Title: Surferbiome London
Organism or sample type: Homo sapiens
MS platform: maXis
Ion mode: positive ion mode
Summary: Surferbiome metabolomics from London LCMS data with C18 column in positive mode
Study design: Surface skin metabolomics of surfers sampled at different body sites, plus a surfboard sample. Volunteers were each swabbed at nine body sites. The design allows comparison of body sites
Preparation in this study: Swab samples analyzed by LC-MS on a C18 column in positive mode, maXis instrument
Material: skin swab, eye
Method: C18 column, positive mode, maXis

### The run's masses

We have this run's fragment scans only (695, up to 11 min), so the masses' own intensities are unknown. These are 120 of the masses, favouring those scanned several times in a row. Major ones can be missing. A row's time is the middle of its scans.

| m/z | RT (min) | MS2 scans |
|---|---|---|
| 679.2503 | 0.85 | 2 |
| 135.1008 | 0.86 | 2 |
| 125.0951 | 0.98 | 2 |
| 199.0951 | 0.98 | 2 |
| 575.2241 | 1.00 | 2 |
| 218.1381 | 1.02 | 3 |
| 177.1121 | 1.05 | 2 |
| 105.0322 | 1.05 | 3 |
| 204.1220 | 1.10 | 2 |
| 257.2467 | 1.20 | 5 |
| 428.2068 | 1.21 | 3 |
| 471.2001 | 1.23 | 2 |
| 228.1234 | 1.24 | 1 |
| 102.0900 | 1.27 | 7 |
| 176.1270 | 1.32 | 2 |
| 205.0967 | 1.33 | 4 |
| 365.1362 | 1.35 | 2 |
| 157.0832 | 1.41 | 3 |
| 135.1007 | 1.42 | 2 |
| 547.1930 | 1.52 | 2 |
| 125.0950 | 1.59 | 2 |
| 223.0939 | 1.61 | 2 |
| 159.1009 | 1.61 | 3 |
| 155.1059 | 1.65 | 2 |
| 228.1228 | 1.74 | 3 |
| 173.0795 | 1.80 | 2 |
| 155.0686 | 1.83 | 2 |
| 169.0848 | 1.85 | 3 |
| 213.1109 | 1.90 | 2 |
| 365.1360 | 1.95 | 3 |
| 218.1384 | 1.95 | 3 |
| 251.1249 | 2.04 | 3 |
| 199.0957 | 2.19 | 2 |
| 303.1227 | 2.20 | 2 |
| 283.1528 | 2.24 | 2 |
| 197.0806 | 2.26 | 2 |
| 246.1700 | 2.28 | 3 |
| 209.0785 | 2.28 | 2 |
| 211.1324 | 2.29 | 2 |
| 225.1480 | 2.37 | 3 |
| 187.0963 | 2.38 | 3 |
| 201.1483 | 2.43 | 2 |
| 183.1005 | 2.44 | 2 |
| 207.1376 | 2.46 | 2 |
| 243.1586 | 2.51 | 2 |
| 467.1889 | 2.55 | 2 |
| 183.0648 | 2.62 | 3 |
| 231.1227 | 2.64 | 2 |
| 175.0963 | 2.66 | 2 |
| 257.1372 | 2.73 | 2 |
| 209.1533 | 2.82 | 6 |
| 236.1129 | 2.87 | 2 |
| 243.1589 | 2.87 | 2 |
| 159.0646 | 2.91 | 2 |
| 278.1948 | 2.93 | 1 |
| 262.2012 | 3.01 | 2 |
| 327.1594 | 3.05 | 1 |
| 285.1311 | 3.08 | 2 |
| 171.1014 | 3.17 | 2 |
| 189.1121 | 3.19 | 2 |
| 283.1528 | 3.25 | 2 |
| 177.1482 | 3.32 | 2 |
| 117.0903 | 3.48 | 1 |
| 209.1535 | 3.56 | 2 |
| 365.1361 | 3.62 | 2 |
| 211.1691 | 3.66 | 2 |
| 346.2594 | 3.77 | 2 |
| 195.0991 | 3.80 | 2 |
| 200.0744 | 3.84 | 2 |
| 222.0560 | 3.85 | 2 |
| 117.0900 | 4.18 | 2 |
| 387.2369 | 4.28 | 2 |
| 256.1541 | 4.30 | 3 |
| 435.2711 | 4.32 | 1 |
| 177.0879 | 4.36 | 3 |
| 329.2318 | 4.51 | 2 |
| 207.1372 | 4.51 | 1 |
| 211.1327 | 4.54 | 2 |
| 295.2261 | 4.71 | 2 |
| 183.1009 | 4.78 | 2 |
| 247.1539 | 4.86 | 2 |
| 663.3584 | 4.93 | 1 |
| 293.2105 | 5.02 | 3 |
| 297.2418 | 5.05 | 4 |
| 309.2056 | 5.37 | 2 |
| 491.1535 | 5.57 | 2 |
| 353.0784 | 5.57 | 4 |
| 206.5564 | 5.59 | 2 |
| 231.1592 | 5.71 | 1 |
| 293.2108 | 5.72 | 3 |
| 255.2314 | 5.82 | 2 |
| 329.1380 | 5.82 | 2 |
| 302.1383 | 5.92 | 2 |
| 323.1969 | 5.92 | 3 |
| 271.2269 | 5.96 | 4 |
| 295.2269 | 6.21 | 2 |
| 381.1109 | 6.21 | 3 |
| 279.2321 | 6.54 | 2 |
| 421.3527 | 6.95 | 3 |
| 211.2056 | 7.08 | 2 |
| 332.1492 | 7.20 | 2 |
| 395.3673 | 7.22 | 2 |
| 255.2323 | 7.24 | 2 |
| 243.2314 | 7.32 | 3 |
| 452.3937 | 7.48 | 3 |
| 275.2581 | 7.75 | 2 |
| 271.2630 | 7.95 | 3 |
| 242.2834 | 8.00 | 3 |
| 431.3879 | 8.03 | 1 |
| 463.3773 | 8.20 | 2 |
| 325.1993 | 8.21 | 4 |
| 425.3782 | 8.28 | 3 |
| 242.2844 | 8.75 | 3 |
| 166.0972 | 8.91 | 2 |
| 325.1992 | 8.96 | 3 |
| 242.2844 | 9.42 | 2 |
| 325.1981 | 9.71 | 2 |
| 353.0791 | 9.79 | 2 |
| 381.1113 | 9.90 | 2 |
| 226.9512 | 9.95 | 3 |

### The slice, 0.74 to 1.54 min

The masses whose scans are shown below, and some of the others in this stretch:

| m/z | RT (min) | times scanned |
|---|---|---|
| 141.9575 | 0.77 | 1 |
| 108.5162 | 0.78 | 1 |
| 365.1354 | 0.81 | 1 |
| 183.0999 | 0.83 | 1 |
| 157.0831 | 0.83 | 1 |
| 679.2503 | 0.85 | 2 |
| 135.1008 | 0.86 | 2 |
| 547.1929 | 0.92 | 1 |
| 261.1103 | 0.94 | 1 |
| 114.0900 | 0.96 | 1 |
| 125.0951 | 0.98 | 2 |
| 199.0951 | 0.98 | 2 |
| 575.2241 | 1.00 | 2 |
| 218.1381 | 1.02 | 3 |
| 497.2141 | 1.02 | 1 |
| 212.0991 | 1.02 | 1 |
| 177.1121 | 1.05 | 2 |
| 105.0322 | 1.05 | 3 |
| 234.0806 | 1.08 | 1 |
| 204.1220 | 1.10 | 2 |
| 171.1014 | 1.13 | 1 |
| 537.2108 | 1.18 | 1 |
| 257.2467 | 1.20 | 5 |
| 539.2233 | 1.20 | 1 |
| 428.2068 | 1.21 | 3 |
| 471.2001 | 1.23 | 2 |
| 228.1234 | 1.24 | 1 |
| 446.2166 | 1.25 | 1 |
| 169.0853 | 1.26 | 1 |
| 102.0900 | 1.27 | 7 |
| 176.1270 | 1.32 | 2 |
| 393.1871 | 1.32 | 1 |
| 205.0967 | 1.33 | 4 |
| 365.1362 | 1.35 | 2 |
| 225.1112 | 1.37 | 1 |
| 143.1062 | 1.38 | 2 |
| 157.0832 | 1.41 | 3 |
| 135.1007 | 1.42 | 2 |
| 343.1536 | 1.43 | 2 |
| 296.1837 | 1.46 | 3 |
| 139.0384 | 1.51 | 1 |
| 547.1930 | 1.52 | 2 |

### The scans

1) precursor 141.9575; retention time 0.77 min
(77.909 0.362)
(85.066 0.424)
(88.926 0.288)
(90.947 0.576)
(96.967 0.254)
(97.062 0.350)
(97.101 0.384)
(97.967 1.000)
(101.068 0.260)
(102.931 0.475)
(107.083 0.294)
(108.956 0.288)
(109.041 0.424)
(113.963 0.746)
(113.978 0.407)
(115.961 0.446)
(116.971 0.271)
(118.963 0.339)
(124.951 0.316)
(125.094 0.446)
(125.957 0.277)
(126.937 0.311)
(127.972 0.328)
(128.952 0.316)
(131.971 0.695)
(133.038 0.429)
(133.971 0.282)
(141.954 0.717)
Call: Likely inorganic or metal-containing ion.

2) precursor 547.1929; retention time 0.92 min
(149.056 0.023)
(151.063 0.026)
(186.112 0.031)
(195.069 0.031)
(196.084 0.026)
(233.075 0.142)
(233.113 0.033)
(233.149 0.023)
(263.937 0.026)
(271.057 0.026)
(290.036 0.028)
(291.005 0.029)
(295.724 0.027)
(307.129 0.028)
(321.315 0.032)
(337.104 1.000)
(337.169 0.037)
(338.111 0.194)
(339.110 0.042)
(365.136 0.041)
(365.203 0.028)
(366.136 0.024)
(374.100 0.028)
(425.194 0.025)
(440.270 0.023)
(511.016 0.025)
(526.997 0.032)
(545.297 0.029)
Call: Candidate ion formulas, none certain: C26H31N2O11+, score 0.11.

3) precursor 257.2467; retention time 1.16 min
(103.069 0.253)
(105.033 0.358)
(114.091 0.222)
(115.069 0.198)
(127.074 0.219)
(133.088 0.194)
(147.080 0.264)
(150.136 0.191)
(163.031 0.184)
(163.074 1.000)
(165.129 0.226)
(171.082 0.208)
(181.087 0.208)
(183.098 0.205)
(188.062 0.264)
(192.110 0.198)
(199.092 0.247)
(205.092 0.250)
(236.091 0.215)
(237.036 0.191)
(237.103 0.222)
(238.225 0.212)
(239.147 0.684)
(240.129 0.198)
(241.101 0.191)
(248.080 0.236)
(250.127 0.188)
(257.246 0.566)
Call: Best ion formula, uncertain: C16H33O2+. A better scan would help confirm this. Some main peaks are unassigned, so the spectrum may be mixed.

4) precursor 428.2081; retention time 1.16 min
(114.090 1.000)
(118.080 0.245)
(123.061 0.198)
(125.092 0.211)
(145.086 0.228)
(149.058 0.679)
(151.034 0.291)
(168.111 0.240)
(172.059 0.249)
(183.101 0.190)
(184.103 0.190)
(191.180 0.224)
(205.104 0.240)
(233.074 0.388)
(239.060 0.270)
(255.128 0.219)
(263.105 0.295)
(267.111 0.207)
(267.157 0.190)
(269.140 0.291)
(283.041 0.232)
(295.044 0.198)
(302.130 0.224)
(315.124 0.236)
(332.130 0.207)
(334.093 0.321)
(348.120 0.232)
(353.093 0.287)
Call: Best ion formula, uncertain: C24H30NO6+. A better scan would help confirm this.

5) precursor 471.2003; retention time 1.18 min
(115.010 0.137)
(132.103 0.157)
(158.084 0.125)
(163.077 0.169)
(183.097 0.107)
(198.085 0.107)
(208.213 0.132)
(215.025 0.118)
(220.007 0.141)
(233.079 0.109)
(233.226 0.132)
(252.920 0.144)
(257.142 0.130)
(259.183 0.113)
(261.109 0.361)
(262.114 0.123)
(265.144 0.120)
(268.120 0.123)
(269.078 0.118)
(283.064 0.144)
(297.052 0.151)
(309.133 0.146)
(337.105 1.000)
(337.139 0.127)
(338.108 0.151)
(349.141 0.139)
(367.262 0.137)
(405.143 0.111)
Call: Best ion formula, uncertain: C24H32NaO8+. A better scan would help confirm this. Some main peaks are unassigned, so the spectrum may be mixed.

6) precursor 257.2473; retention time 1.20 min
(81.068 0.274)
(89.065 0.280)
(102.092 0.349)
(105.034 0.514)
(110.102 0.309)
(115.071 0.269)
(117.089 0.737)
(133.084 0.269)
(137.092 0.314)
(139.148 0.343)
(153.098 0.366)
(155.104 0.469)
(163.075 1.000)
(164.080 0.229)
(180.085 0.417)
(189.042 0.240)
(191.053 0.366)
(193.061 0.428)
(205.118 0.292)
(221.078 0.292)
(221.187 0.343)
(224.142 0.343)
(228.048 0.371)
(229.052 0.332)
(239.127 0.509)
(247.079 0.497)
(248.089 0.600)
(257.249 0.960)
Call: By mass alone: 139.148 C10H19+.

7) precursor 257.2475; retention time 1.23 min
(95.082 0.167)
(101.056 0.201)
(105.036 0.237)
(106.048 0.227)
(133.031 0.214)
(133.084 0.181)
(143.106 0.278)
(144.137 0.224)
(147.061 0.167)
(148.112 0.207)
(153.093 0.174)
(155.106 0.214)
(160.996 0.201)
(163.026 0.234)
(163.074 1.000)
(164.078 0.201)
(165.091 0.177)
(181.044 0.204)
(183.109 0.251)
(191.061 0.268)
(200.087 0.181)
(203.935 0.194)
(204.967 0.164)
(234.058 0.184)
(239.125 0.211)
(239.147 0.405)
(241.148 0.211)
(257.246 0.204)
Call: Best ion formula, uncertain: C16H33O2+. Some main peaks are unassigned, so the spectrum may be mixed.

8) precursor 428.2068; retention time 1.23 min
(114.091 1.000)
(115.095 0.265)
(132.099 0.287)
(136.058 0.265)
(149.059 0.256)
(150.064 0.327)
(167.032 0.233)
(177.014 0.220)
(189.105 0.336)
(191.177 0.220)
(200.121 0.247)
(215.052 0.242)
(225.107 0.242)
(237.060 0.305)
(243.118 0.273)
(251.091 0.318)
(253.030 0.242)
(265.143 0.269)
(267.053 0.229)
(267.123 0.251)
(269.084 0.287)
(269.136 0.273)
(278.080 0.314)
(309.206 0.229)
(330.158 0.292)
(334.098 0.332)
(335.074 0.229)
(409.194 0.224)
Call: Best ion formula, uncertain: C24H30NO6+. A better scan would help confirm this.

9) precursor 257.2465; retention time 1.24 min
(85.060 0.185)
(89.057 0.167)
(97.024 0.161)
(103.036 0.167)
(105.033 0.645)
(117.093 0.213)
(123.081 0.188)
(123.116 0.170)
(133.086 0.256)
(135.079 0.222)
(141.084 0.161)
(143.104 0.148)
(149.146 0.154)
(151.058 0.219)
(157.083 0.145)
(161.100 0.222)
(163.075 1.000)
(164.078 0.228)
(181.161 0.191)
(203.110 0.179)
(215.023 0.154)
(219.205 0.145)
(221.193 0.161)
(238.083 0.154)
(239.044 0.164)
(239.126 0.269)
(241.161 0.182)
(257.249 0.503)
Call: Not annotated.

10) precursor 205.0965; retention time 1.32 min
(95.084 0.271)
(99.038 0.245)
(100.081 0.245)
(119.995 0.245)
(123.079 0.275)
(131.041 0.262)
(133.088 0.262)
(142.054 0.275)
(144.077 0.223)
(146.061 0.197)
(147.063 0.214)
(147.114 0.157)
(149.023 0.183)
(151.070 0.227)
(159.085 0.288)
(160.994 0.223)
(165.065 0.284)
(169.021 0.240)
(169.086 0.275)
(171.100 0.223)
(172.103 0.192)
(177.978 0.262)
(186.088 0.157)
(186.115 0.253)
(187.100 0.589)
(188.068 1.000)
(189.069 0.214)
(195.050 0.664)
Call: Composition C11H13N2O2+; not identified further. A better scan would help confirm this. Some main peaks are unassigned, so the spectrum may be mixed.

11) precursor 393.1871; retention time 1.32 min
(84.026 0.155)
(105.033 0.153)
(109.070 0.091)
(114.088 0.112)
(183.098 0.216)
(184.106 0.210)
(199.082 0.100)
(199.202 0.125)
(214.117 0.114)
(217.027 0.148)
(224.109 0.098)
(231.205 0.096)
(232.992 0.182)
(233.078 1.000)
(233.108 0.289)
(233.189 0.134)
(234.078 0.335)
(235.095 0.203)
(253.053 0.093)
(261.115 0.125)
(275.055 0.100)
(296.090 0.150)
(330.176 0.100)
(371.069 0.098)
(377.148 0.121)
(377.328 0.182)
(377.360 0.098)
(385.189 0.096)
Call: No confident match or formula.

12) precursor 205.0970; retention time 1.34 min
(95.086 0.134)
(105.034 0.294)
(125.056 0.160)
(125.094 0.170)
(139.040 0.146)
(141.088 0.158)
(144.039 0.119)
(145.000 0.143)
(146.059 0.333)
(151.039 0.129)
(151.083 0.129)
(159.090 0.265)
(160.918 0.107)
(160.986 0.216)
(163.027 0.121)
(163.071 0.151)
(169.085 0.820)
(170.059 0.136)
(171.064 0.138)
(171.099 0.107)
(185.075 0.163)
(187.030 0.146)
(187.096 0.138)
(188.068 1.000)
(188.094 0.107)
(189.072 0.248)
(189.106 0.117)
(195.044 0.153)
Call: Likely formula C11H12N2O2 ([M+H]+, ion C11H13N2O2+). Some main peaks are unassigned, so the spectrum may be mixed.

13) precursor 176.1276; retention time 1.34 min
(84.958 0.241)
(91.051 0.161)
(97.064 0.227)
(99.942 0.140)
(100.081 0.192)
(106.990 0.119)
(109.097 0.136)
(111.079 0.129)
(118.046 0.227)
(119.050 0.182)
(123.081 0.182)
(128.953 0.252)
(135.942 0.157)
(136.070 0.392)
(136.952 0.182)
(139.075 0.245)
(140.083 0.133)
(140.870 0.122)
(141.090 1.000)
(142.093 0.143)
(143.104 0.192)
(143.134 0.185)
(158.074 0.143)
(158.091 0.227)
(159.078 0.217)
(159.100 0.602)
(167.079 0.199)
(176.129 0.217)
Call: Best ion formula, uncertain: C8H18NO3+. Some main peaks are unassigned, so the spectrum may be mixed.

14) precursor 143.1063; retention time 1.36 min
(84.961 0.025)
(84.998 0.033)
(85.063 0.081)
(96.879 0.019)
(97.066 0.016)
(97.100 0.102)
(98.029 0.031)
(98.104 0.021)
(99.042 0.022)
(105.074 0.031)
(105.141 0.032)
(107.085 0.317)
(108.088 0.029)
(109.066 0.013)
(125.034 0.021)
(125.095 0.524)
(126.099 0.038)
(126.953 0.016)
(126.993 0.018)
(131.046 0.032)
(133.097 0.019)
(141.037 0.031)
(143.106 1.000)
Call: Likely formula C8H14O2 ([M+H]+, ion C8H15O2+). A better scan would help confirm this.
Peak formulas, by exact mass:
85.063 C5H9O+ (loss of C3H6O)
97.100 C7H13+ (loss of CH2O2)
107.085 C8H11+ (loss of 2 H2O)
125.095 C8H13O+ (loss of H2O)
143.106 C8H15O2+ precursor
Candidates for C8H14O2 [M+H]+, with the chance of each:
gamma-Octanolactone, CCCCC1CCC(=O)O1 (9%)
3,6-Octanedione, CCC(=O)CCC(=O)CC (4%)
6-methylheptane-2,5-dione, CC(=O)CCC(=O)C(C)C (3%)
3-methylheptane-2,6-dione, CC(=O)CCC(C)C(C)=O (3%)
2,5-Octanedione, CCCC(=O)CCC(C)=O (3%)
not listed (78%)

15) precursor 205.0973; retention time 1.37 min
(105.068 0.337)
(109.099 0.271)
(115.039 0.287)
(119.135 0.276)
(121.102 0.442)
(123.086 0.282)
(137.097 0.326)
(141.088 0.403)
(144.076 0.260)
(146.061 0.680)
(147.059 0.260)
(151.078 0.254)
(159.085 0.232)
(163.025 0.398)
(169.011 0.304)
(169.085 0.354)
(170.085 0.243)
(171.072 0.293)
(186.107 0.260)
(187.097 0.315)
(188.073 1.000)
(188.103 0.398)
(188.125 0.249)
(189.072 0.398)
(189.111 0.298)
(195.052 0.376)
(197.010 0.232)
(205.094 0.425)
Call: Best ion formula, uncertain: C11H13N2O2+. Some main peaks are unassigned, so the spectrum may be mixed.

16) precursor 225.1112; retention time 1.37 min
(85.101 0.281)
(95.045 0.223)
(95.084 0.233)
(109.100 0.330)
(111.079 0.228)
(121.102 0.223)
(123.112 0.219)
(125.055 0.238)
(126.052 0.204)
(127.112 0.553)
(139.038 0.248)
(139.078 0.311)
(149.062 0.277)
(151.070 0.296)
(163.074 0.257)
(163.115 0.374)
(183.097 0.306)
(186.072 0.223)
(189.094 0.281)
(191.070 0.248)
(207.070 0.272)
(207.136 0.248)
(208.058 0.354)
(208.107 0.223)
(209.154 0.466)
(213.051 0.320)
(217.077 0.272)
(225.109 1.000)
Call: By mass alone: 127.112 C8H15O+, 109.100 C8H13+, 85.101 C6H13+.

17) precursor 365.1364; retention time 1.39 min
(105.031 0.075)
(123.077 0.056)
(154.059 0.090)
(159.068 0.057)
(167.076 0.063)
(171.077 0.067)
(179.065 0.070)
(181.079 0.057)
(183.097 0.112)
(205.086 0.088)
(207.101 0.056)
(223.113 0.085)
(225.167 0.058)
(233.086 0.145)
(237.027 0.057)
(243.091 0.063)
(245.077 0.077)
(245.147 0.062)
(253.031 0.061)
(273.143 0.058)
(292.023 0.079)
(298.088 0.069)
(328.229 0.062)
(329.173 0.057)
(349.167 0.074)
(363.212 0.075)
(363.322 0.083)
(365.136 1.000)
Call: Best ion formula, uncertain: C20H22NaO5+. This ion alone may not settle the call.

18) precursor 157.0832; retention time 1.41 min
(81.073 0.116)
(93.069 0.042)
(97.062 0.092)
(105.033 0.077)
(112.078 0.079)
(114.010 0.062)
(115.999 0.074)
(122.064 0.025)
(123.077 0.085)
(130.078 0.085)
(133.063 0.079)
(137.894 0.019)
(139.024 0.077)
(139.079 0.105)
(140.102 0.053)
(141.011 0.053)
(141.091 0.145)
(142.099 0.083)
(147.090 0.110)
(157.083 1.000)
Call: Best ion formula, uncertain: C6H14NaO3+. A better scan would help confirm this.

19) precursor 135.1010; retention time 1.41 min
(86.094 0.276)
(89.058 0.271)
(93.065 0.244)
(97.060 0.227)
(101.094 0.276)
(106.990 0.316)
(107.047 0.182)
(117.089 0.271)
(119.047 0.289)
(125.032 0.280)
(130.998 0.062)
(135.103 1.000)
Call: Losses from the precursor: H2O to 117.089, C2H6O to 89.058.

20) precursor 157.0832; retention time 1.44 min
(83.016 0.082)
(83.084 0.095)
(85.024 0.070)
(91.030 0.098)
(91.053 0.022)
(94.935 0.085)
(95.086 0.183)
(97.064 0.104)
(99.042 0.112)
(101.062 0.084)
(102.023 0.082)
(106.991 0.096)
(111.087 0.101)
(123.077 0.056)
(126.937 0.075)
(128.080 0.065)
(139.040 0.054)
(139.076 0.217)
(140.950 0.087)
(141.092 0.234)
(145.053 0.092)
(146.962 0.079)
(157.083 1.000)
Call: Best ion formula, uncertain: C6H14NaO3+. A better scan would help confirm this.

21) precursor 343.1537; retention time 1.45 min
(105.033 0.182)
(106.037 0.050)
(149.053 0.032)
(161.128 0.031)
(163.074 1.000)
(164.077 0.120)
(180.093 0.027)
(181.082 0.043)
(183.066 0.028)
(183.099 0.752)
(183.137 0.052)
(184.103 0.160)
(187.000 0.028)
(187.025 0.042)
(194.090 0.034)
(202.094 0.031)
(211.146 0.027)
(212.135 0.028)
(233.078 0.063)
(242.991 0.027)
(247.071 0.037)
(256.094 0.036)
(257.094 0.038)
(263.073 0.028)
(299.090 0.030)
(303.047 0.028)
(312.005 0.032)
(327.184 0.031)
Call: Tentatively Di(propylene glycol) dibenzoate, CC(COCC(C)OC(=O)c1ccccc1)OC(=O)c1ccccc1 or a related isomer (C20H22O5, [M+H]+).
Peak formulas, by exact mass:
105.033 C7H5O+
163.074 C10H11O2+
Candidates for C20H22O5 [M+H]+, with the chance of each:
Di(propylene glycol) dibenzoate, CC(COCC(C)OC(=O)c1ccccc1)OC(=O)c1ccccc1 (30%)
2-(2-benzoyloxypropoxy)propyl benzoate, CC(COC(=O)c1ccccc1)OCC(C)OC(=O)c1ccccc1 (20%)
3-(3-benzoyloxypropoxy)propyl benzoate, O=C(OCCCOCCCOC(=O)c1ccccc1)c1ccccc1 (10%)
3-(2-benzoyloxypropoxy)propyl benzoate, CC(COCCCOC(=O)c1ccccc1)OC(=O)c1ccccc1 (4%)
not listed (36%)

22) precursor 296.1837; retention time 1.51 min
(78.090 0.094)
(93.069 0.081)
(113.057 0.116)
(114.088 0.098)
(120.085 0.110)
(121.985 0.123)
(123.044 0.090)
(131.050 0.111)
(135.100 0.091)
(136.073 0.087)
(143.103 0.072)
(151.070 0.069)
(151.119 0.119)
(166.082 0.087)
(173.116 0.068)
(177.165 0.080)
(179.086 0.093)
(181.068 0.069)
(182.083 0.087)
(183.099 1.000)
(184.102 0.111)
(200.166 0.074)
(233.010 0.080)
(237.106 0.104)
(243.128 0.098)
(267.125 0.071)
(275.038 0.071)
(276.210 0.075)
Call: Best ion formula, uncertain: C14H27NNaO4+.
Peak formulas, by exact mass:
93.069 C7H9+
113.057 C4H10NaO2+
123.044 C7H7O2+
135.100 C6H15O3+
136.073 C6H11NNaO+
173.116 C9H17O3+
183.099 C8H16NaO3+

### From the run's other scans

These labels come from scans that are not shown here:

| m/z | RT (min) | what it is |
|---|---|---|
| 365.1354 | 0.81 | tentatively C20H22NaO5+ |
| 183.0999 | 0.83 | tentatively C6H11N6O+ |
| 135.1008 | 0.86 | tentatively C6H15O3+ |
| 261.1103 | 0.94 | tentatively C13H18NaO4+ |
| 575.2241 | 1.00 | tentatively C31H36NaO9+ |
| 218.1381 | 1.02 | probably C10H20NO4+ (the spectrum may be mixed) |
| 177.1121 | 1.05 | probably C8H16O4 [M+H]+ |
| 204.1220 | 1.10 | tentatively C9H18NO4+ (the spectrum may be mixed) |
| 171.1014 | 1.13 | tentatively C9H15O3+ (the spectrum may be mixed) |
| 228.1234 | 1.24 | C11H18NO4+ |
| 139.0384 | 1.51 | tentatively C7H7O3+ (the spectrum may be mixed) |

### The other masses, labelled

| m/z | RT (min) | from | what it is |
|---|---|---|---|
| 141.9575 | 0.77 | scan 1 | probably an inorganic or metal-containing ion |
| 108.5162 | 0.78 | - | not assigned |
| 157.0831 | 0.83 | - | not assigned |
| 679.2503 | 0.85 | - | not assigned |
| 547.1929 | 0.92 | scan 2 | not assigned |
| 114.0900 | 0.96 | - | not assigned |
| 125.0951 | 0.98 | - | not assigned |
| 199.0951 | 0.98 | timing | probably [M+Na]+ of the molecule that gives 177.1121 (C8H16O4) |
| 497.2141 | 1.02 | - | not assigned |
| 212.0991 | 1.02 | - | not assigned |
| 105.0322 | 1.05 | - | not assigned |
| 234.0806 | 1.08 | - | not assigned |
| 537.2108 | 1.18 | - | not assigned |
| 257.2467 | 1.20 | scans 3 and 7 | tentatively C16H33O2+ (the spectrum may be mixed) |
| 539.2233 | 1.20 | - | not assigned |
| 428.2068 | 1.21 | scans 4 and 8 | tentatively C24H30NO6+ |
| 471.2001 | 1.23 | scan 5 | tentatively C24H32NaO8+ (the spectrum may be mixed) |
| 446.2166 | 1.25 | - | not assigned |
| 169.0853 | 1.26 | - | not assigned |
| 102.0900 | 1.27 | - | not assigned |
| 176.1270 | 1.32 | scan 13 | tentatively C8H18NO3+ (the spectrum may be mixed) |
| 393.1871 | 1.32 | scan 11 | not assigned |
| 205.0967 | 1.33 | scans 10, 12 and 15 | probably C11H12N2O2 [M+H]+ (the spectrum may be mixed) |
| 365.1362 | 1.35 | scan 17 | tentatively C20H22NaO5+ |
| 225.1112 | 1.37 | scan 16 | not assigned |
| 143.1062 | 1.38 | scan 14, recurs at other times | probably C8H14O2 [M+H]+ (perhaps background, or a peak's tail) |
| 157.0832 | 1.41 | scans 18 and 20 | tentatively C6H14NaO3+ |
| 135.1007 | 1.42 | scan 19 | not assigned |
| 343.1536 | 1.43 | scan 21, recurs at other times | tentatively Di(propylene glycol) dibenzoate or an isomer, C20H22O5 [M+H]+, usually a lab contaminant (perhaps background, or a peak's tail) |
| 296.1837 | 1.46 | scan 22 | tentatively C14H27NNaO4+ |
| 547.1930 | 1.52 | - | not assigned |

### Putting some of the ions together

- At 1.05 min, 2 masses probably come from one molecule, C8H16O4: 177.1121 [M+H]+ and 199.0951 [M+Na]+.